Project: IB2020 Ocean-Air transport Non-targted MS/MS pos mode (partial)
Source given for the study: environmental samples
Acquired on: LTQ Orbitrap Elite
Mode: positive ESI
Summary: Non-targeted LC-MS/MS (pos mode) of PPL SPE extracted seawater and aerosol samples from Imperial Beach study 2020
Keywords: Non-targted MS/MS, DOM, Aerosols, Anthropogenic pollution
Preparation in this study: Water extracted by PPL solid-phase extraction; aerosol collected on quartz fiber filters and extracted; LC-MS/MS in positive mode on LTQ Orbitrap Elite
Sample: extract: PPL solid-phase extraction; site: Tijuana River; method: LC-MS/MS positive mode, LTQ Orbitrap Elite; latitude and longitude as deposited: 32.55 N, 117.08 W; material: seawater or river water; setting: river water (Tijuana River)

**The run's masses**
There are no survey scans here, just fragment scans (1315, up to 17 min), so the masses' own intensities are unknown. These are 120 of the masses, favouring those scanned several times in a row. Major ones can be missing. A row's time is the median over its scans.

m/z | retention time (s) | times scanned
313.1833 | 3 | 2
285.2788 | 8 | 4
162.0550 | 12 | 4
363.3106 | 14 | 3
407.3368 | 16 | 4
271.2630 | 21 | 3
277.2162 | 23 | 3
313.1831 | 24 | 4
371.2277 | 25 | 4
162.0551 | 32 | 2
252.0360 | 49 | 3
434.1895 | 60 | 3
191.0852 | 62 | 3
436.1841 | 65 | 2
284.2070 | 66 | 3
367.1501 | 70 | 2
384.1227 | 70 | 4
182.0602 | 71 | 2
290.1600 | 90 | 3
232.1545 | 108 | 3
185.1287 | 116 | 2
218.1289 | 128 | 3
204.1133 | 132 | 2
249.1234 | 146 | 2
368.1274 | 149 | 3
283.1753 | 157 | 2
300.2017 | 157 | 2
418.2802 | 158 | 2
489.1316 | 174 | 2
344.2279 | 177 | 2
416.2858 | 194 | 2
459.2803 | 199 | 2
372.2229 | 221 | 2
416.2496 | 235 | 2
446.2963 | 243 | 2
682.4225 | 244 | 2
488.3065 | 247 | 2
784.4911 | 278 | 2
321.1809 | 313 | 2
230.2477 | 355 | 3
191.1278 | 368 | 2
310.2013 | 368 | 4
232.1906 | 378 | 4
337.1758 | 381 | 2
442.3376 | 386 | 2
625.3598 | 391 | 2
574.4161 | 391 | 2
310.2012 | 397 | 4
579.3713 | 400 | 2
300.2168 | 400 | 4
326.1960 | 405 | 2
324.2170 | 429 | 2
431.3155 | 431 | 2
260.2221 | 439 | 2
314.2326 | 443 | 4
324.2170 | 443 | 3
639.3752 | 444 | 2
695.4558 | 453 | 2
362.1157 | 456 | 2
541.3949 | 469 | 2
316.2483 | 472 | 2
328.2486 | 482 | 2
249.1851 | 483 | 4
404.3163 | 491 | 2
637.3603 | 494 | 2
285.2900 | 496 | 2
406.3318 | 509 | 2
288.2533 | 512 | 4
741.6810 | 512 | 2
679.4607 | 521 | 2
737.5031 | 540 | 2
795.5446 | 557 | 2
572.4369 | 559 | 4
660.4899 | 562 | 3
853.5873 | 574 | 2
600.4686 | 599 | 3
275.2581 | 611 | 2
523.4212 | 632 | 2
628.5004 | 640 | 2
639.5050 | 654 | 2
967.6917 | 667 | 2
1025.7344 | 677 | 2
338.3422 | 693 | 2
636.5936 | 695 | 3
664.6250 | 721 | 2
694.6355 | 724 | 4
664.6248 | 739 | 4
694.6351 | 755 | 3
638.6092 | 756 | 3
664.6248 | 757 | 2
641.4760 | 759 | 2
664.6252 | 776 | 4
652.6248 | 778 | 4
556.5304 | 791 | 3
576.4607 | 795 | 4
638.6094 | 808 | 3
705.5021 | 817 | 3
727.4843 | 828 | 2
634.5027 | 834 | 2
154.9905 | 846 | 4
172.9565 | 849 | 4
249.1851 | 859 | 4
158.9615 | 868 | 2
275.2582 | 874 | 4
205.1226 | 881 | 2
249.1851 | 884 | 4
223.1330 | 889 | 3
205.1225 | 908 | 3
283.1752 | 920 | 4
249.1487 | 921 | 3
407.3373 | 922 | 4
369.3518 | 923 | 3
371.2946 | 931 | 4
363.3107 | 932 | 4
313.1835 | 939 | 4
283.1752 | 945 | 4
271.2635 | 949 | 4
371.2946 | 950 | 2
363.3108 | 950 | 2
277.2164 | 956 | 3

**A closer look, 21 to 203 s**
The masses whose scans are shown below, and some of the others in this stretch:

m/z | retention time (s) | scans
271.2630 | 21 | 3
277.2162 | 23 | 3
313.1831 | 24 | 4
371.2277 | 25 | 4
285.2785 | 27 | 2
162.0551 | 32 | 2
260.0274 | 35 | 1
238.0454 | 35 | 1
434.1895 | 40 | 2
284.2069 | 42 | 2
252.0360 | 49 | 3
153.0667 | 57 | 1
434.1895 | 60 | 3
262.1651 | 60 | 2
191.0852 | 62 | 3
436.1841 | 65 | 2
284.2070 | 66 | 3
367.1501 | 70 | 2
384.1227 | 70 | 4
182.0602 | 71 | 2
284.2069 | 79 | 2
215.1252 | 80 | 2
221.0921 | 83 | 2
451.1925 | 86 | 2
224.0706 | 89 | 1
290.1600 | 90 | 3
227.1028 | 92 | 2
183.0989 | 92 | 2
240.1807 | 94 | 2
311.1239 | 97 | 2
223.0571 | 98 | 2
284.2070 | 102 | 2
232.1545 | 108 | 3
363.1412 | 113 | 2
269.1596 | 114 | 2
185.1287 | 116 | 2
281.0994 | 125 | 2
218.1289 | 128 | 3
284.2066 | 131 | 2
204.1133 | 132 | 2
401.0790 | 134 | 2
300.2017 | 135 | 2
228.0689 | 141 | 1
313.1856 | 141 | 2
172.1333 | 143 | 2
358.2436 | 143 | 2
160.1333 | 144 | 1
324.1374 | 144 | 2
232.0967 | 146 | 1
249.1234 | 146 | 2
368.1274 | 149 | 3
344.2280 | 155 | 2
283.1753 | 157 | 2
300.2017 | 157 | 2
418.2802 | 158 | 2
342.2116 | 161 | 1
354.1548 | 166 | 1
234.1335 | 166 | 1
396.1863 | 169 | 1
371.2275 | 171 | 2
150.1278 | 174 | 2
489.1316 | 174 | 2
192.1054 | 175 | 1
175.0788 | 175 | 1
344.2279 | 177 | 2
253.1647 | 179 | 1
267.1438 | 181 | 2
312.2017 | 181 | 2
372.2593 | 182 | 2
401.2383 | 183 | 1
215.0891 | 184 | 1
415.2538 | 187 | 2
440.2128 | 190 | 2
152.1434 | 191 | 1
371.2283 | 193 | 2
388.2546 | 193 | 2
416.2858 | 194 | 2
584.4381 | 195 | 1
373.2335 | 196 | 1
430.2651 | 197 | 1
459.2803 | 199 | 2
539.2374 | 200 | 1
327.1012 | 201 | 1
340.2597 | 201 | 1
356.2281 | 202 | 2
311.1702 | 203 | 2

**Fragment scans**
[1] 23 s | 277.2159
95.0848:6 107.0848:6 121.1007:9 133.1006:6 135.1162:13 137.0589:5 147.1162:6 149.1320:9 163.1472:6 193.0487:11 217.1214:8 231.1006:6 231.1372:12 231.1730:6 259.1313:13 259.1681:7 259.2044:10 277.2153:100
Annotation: The ion is C18H29O2+. (p = 0.97).
Fragment ions: 95.0848 C7H11+; 107.0848 C8H11+; 121.1007 C9H13+; 133.1006 C10H13+; 135.1162 C10H15+; 137.0589 C8H9O2+; 147.1162 C11H15+; 149.1320 C11H17+; 163.1472 C12H19+; 231.1730 C16H23O+ (loss of C2H6O); 259.2044 C18H27O+ (loss of H2O); 277.2153 C18H29O2+ precursor

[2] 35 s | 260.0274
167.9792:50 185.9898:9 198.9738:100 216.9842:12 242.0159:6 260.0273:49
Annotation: Reads as inorganic or metal-containing ion. (p = 0.80)

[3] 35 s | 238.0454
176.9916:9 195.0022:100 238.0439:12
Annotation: Likely glycerol-3-phosphoethanolamine, NCCOP(=O)(O)OCC(O)CO or a close isomer (C5H14NO6P, [M+Na]+). (p = 0.72).
Chance of each structure for C5H14NO6P [M+Na]+: glycerol-3-phosphoethanolamine, NCCOP(=O)(O)OCC(O)CO: 0.48; not listed: 0.52
Fragment ions: 176.9916 C3H7NaO5P+ (loss of C2H7NO); 195.0022 C3H9NaO6P+ (loss of C2H5N); 238.0439 C5H14NNaO6P+ precursor

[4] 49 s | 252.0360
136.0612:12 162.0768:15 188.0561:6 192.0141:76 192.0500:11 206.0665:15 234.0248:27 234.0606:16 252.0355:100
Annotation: Mass differences fit H2O to 234.0248, C2H4O2 to 192.0141. Candidate ion formulas, none certain: C8H14NO4S2+ 0.10.

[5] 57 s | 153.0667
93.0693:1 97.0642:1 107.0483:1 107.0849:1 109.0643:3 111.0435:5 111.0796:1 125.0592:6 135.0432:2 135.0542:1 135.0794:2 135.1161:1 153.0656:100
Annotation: The ion is C7H9N2O2+.

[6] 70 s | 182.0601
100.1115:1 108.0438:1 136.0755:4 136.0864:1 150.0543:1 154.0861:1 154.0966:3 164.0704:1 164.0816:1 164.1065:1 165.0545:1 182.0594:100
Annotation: Low-mass fragments fit 136.0864 C7H10N3+.

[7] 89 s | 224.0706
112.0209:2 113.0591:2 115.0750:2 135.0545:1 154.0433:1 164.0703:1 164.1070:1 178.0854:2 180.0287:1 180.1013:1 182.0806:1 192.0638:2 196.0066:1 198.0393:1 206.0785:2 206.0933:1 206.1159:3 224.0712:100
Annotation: Unassigned.

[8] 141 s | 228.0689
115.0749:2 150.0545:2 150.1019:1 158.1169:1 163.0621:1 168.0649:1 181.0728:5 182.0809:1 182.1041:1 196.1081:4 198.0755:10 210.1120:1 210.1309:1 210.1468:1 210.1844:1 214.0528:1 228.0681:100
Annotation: Low-mass fragments fit 168.0649 C8H10NO3+, 115.0749 C6H11O2+.

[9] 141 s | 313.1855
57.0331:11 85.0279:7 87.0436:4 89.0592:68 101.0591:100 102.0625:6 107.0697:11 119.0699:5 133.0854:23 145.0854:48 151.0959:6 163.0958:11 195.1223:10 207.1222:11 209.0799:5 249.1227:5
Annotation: C13H29O8+; most likely C13H28O8 as [M+H]+. No structure assigned. (p = 0.98).
Fragment ions: 57.0331 C3H5O+; 85.0279 C4H5O2+; 87.0436 C4H7O2+; 89.0592 C4H9O2+; 101.0591 C5H9O2+; 107.0697 C4H11O3+; 119.0699 C5H11O3+; 133.0854 C6H13O3+; 145.0854 C7H13O3+; 151.0959 C6H15O4+; 163.0958 C7H15O4+; 195.1223 C8H19O5+; 207.1222 C9H19O5+

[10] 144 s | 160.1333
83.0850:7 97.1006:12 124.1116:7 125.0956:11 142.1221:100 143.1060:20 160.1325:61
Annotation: [M+H]+ of Pregabalin (C8H17NO2); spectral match. CC(C)CC(CN)CC(=O)O. Belongs to Organic acids and derivatives / Carboxylic acids and derivatives.
Fragment ions: 83.0850 C6H11+ (loss of C2H7NO2); 97.1006 C7H13+ (loss of CH5NO2); 124.1116 C8H14N+ (loss of 2 H2O); 125.0956 C8H13O+ (loss of H2O + NH3); 142.1221 C8H16NO+ (loss of H2O); 143.1060 C8H15O2+ (loss of NH3); 160.1325 C8H18NO2+ precursor

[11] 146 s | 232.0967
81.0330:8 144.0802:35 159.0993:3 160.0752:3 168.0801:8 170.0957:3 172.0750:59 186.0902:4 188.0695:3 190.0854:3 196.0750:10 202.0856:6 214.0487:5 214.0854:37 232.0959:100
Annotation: The ion is C13H14NO3+. (p = 0.99).
Fragment ions: 81.0330 C5H5O+; 144.0802 C10H10N+ (loss of C3H4O3); 160.0752 C10H10NO+ (loss of C3H4O2); 168.0801 C12H10N+ (loss of CH2O2 + H2O); 170.0957 C12H12N+ (loss of CH2O3); 172.0750 C11H10NO+ (loss of C2H4O2); 186.0902 C12H12NO+ (loss of CH2O2); 188.0695 C11H10NO2+ (loss of C2H4O); 190.0854 C11H12NO2+ (loss of C2H2O); 196.0750 C13H10NO+ (loss of 2 H2O); 202.0856 C12H12NO2+ (loss of CH2O); 214.0854 C13H12NO2+ (loss of H2O); 232.0959 C13H14NO3+ precursor

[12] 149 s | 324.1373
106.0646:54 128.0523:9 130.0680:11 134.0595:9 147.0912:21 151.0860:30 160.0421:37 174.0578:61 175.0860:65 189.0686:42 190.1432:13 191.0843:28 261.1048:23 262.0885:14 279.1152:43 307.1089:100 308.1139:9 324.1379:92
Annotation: The ion is C15H22N3O3S+. (p = 1.00). Likely class: Carboxylic acids and derivatives.
Fragment ions: 106.0646 C7H8N+; 128.0523 C6H10NS+; 130.0680 C6H12NS+; 134.0595 C8H8NO+; 147.0912 C9H11N2+; 151.0860 C8H11N2O+; 160.0421 C6H10NO2S+; 174.0578 C7H12NO2S+; 175.0860 C10H11N2O+; 189.0686 C7H13N2O2S+; 191.0843 C7H15N2O2S+; 261.1048 C14H17N2OS+ (loss of CH5NO2); 262.0885 C14H16NO2S+ (loss of CH6N2O); 279.1152 C14H19N2O2S+ (loss of CH3NO); 307.1089 C15H19N2O3S+ (loss of NH3); 324.1379 C15H22N3O3S+ precursor

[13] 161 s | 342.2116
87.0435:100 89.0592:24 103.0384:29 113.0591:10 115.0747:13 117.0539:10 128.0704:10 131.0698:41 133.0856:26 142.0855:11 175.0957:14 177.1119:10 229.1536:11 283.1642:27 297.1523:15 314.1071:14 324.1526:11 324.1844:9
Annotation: C14H32NO8+; most likely C14H28O8 as [M+NH4]+. No structure assigned. (p = 0.95).
Chance of each structure for C14H28O8 [M+NH4]+: formylmethyl hexaethylene glycol, O=CCOCCOCCOCCOCCOCCOCCO: 0.20; not listed: 0.80
Fragment ions: 87.0435 C4H7O2+; 89.0592 C4H9O2+; 103.0384 C4H7O3+; 113.0591 C6H9O2+; 115.0747 C6H11O2+; 117.0539 C5H9O3+; 131.0698 C6H11O3+; 133.0856 C6H13O3+; 175.0957 C8H15O4+; 177.1119 C8H17O4+; 297.1523 C12H25O8+ (loss of C2H7N)

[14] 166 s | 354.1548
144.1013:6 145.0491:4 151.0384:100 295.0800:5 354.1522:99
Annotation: The ion is C17H24NO7+. (p = 0.98).
Fragment ions: 144.1013 C7H14NO2+; 145.0491 C6H9O4+; 151.0384 C8H7O3+; 295.0800 C14H15O7+ (loss of C3H9N); 354.1522 C17H24NO7+ precursor

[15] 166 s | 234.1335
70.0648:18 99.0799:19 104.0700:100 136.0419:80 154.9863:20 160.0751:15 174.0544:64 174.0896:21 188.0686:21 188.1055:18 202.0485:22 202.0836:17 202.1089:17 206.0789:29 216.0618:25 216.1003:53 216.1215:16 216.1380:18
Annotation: C10H20NO5+; most likely C10H19NO5 as [M+H]+. No structure assigned.

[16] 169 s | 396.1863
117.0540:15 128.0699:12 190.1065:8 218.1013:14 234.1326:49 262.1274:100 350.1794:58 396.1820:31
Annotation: The ion is C16H30NO10+. (p = 0.99). Likely class: Carboxylic acids and derivatives.
Fragment ions: 117.0540 C5H9O3+; 128.0699 C6H10NO2+; 190.1065 C8H16NO4+; 218.1013 C9H16NO5+; 234.1326 C10H20NO5+; 262.1274 C11H20NO6+; 350.1794 C15H28NO8+ (loss of CH2O2); 396.1820 C16H30NO10+ precursor

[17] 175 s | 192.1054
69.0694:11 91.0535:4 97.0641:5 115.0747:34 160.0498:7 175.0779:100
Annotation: The ion is C8H18NO2S+. (p = 0.99).
Fragment ions: 69.0694 C5H9+; 91.0535 C7H7+; 97.0641 C6H9O+; 115.0747 C6H11O2+ (loss of C2H7NS); 175.0779 C8H15O2S+ (loss of NH3)

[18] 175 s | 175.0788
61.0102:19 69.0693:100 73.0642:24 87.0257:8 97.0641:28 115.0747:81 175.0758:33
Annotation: The ion is C8H15O2S+. (p = 0.99).
Fragment ions: 61.0102 C2H5S+; 69.0693 C5H9+; 73.0642 C4H9O+; 87.0257 C4H7S+ (loss of C4H8O2); 97.0641 C6H9O+ (loss of C2H6OS); 115.0747 C6H11O2+ (loss of C2H4S)

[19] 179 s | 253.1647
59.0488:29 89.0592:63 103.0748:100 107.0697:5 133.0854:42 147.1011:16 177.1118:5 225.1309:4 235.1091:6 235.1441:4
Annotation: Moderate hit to 2,5,8,11,14-Pentaoxahexadecan-16-ol, COCCOCCOCCOCCOCCO; C11H24O6 as [M+H]+. The formula is firmer than the structure. (Organic oxygen compounds > Organooxygen compounds).
Fragment ions: 59.0488 C3H7O+; 89.0592 C4H9O2+; 103.0748 C5H11O2+; 133.0854 C6H13O3+; 147.1011 C7H15O3+; 177.1118 C8H17O4+ (loss of C3H8O2)

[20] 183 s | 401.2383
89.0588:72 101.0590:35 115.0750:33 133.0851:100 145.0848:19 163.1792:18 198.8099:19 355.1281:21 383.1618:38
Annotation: C17H37O10+; most likely C17H36O10 as [M+H]+. No structure assigned. (p = 0.91).
Chance of each structure for C17H36O10 [M+H]+: OCCOCCOCCOCCOCC(O)COCCOCCOCCO (in silico): 0.08; OCCOCCOCCOCCOCC(CO)OCCOCCOCCO (in silico): 0.03; not listed: 0.89
Fragment ions: 89.0588 C4H9O2+; 101.0590 C5H9O2+; 115.0750 C6H11O2+; 133.0851 C6H13O3+; 145.0848 C7H13O3+

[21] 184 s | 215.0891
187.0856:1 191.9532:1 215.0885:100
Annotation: The ion is C8H16NaO5+. Another ion of the same compound would help confirm this.

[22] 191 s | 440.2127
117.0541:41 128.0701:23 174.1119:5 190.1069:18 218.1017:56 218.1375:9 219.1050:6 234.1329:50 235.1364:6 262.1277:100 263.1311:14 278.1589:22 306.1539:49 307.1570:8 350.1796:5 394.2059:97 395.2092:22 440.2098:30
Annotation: The ion is C18H34NO11+. (p = 0.93). Likely class: Carboxylic acids and derivatives.
Fragment ions: 117.0541 C5H9O3+; 128.0701 C6H10NO2+; 174.1119 C8H16NO3+; 190.1069 C8H16NO4+; 218.1017 C9H16NO5+; 218.1375 C10H20NO4+; 234.1329 C10H20NO5+; 262.1277 C11H20NO6+; 278.1589 C12H24NO6+; 306.1539 C13H24NO7+; 350.1796 C15H28NO8+ (loss of C3H6O3); 394.2059 C17H32NO9+ (loss of CH2O2); 440.2098 C18H34NO11+ precursor

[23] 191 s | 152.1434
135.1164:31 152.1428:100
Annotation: The ion is C10H18N+. (p = 1.00).
Fragment ions: 135.1164 C10H15+ (loss of NH3); 152.1428 C10H18N+ precursor

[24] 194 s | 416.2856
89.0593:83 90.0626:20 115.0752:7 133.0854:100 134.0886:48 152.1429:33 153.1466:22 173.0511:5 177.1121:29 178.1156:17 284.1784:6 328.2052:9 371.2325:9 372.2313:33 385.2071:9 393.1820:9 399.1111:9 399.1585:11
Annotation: Ion formula probably C18H42NO9+. (p = 0.85). Likely class: Organooxygen compounds.
Fragment ions: 89.0593 C4H9O2+; 115.0752 C6H11O2+; 133.0854 C6H13O3+; 152.1429 C10H18N+; 177.1121 C8H17O4+

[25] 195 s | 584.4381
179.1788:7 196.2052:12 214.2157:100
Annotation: Candidate ion formulas, none certain: C29H62NO10+ 0.23.

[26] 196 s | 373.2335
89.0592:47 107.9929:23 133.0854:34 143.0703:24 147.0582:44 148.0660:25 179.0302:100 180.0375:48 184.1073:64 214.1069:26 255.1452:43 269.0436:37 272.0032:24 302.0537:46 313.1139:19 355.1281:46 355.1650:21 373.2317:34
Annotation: Low-mass fragments fit 133.0854 C6H13O3+, 89.0592 C4H9O2+. Commonly read as 133.0854 (polyethylene glycol unit), 89.0592 (polyethylene glycol unit), though other structures fit.

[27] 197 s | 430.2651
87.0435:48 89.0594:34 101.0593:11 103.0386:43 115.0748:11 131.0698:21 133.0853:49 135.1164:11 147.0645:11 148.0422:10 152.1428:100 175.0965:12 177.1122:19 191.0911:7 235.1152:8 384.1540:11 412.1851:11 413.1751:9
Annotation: Ion formula probably C18H40NO10+. (p = 0.70).
Fragment ions: 87.0435 C4H7O2+; 89.0594 C4H9O2+; 101.0593 C5H9O2+; 103.0386 C4H7O3+; 115.0748 C6H11O2+; 131.0698 C6H11O3+; 133.0853 C6H13O3+; 135.1164 C10H15+; 147.0645 C6H11O4+; 152.1428 C10H18N+; 175.0965 C8H15O4+; 177.1122 C8H17O4+; 191.0911 C8H15O5+

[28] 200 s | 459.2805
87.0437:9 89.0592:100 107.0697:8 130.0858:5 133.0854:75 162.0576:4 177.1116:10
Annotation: [M+H]+ of C20H42O11; best candidate, uncertain: decaethylene glycol, OCCOCCOCCOCCOCCOCCOCCOCCOCCOCCO. (p = 0.69). Likely class: Organooxygen compounds.
Chance of each structure for C20H42O11 [M+H]+: decaethylene glycol, OCCOCCOCCOCCOCCOCCOCCOCCOCCOCCO: 0.69; not listed: 0.31
Fragment ions: 87.0437 C4H7O2+; 89.0592 C4H9O2+; 107.0697 C4H11O3+; 133.0854 C6H13O3+; 177.1116 C8H17O4+

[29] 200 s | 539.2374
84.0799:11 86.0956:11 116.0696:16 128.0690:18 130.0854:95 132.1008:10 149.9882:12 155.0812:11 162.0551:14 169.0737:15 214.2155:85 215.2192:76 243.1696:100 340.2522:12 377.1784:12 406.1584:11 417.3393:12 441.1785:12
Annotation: Low-mass fragments fit 155.0812 C7H11N2O2+, 130.0854 C6H12NO2+, 116.0696 C5H10NO2+, 86.0956 C5H12N+, 84.0799 C5H10N+.

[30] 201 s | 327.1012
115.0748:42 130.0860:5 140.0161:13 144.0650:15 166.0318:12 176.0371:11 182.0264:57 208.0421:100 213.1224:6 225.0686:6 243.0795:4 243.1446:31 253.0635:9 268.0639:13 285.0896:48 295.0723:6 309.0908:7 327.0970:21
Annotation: C14H19N2O5S+; most likely C14H18N2O5S as [M+H]+. No structure assigned. (p = 0.96). Likely class: Carboxylic acids and derivatives.
Chance of each structure for C14H18N2O5S [M+H]+: COC(=O)C(CSc1cc(NC(C)=O)ccc1O)NC(C)=O (in silico): 0.20; not listed: 0.80
Fragment ions: 115.0748 C6H11O2+; 130.0860 C6H12NO2+; 140.0161 C6H6NOS+; 144.0650 C6H10NO3+; 166.0318 C8H8NOS+; 176.0371 C6H10NO3S+; 182.0264 C8H8NO2S+; 208.0421 C10H10NO2S+; 213.1224 C10H17N2O3+; 225.0686 C10H13N2O2S+; 243.0795 C10H15N2O3S+ (loss of C4H4O2); 253.0635 C11H13N2O3S+ (loss of C3H6O2); 285.0896 C12H17N2O4S+ (loss of C2H2O); 327.0970 C14H19N2O5S+ precursor

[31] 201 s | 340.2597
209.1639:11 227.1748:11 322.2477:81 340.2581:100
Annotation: [M+H]+ of C18H33N3O3, probably O=C1CCCCCNC(=O)CCCCCNC(=O)CCCCCN1. (p = 0.75). Likely class: Lactams.
Chance of each structure for C18H33N3O3 [M+H]+: O=C1CCCCCNC(=O)CCCCCNC(=O)CCCCCN1: 0.75; not listed: 0.25
Fragment ions: 209.1639 C12H21N2O+; 227.1748 C12H23N2O2+; 322.2477 C18H32N3O2+ (loss of H2O); 340.2581 C18H34N3O3+ precursor

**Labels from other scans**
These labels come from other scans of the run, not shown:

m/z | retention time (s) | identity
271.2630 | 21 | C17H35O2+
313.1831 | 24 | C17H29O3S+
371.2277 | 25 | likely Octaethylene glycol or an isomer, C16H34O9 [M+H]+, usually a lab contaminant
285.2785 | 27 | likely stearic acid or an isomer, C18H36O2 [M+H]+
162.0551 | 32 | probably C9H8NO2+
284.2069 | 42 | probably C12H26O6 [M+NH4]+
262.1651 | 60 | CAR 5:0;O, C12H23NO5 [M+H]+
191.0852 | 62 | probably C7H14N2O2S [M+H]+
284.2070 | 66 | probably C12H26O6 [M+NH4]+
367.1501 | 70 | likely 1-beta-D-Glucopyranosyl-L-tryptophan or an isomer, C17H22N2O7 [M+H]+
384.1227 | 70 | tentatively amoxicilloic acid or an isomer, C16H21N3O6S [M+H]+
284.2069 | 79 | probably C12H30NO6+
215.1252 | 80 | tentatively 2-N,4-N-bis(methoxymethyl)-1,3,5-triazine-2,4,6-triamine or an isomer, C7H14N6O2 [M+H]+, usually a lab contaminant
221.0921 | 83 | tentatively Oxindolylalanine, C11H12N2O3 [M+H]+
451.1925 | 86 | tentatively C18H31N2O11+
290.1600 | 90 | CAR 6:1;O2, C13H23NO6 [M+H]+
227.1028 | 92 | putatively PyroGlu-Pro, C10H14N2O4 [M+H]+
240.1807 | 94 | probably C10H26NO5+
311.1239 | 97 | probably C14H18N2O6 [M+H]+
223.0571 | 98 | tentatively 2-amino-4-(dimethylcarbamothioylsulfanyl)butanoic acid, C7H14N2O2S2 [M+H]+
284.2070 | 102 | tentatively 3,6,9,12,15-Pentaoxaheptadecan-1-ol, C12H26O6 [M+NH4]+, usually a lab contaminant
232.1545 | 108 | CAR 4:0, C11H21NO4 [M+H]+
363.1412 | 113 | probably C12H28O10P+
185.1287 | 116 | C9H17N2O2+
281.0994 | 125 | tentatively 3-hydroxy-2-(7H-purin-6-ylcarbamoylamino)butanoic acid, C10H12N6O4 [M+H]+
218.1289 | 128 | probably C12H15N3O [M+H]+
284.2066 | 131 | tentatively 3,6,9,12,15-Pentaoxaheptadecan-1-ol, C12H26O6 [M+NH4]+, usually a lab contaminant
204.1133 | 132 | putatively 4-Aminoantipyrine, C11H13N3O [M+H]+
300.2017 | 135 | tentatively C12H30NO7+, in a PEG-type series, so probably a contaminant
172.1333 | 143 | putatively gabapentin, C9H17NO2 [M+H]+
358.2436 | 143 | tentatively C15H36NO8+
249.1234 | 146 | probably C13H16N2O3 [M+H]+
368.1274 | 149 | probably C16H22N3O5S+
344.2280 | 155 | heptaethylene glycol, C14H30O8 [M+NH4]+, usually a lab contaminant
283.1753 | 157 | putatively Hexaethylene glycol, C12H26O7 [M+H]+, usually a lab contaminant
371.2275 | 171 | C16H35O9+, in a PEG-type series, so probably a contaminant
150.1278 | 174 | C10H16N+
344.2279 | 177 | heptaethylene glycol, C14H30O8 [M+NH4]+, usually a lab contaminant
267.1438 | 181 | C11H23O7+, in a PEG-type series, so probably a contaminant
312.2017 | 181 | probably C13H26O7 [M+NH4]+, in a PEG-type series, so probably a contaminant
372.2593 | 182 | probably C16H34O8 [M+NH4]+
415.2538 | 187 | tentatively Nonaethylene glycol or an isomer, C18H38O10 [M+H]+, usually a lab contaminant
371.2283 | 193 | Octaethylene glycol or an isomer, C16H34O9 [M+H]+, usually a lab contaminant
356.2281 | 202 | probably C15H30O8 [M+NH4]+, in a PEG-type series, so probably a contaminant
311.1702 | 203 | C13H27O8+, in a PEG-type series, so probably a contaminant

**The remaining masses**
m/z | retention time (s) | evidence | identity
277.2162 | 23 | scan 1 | C18H29O2+
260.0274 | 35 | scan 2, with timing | probably [M+2Na-H]+ of the molecule that gives 238.0454 (likely glycerol-3-phosphoethanolamine or an isomer)
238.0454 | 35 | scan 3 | likely glycerol-3-phosphoethanolamine or an isomer, C5H14NO6P [M+Na]+
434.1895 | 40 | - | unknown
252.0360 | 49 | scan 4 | unknown
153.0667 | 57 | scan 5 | probably C7H9N2O2+
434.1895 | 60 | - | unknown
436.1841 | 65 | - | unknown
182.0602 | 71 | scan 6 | unknown
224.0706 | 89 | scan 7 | unknown
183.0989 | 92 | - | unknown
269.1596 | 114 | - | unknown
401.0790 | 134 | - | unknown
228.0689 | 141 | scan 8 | unknown
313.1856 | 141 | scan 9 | probably C13H28O8 [M+H]+
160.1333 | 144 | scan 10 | putatively Pregabalin, C8H17NO2 [M+H]+
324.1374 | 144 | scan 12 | C15H22N3O3S+
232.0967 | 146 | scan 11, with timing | probably [M+H-NH3]+ of the molecule that gives 249.1234 (C13H16N2O3)
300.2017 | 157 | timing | probably [M+NH4]+ of the molecule that gives 283.1753 (putatively Hexaethylene glycol), usually a lab contaminant
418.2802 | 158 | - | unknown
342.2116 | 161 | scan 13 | probably C14H28O8 [M+NH4]+
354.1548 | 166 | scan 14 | C17H24NO7+
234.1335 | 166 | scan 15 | probably C10H19NO5 [M+H]+
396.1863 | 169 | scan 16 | C16H30NO10+
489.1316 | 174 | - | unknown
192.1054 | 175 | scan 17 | C8H18NO2S+
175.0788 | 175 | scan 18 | C8H15O2S+
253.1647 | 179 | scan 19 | tentatively 2,5,8,11,14-Pentaoxahexadecan-16-ol or an isomer, C11H24O6 [M+H]+, usually a lab contaminant
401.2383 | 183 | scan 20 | probably C17H36O10 [M+H]+
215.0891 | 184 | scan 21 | probably C8H16NaO5+
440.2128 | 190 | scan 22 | C18H34NO11+
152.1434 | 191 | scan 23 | C10H18N+
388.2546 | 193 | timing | probably [M+NH4]+ of the molecule that gives 371.2283 (Octaethylene glycol or an isomer), usually a lab contaminant
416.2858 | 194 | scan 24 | tentatively C18H42NO9+
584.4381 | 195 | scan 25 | unknown
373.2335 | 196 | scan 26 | unknown
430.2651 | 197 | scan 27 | tentatively C18H40NO10+
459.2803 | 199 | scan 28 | tentatively decaethylene glycol, C20H42O11 [M+H]+, usually a lab contaminant
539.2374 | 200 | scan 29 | unknown
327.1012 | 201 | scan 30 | probably C14H18N2O5S [M+H]+
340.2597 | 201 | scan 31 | likely O=C1CCCCCNC(=O)CCCCCNC(=O)CCCCCN1, C18H33N3O3 [M+H]+, usually a lab contaminant

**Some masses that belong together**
- At 35 s, 2 masses probably come from one molecule, likely glycerol-3-phosphoethanolamine or an isomer (C5H14NO6P): 238.0454 [M+Na]+ and 260.0274 [M+2Na-H]+.
- At 146 s, 2 masses probably come from one molecule, C13H16N2O3: 249.1234 [M+H]+ and 232.0967 [M+H-NH3]+.
- At 157 s, 2 masses probably come from one molecule, putatively Hexaethylene glycol (C12H26O7), usually a lab contaminant: 283.1753 [M+H]+ and 300.2017 [M+NH4]+.
- At 193 s, 2 masses probably come from one molecule, Octaethylene glycol or an isomer (C16H34O9), usually a lab contaminant: 371.2283 [M+H]+ and 388.2546 [M+NH4]+.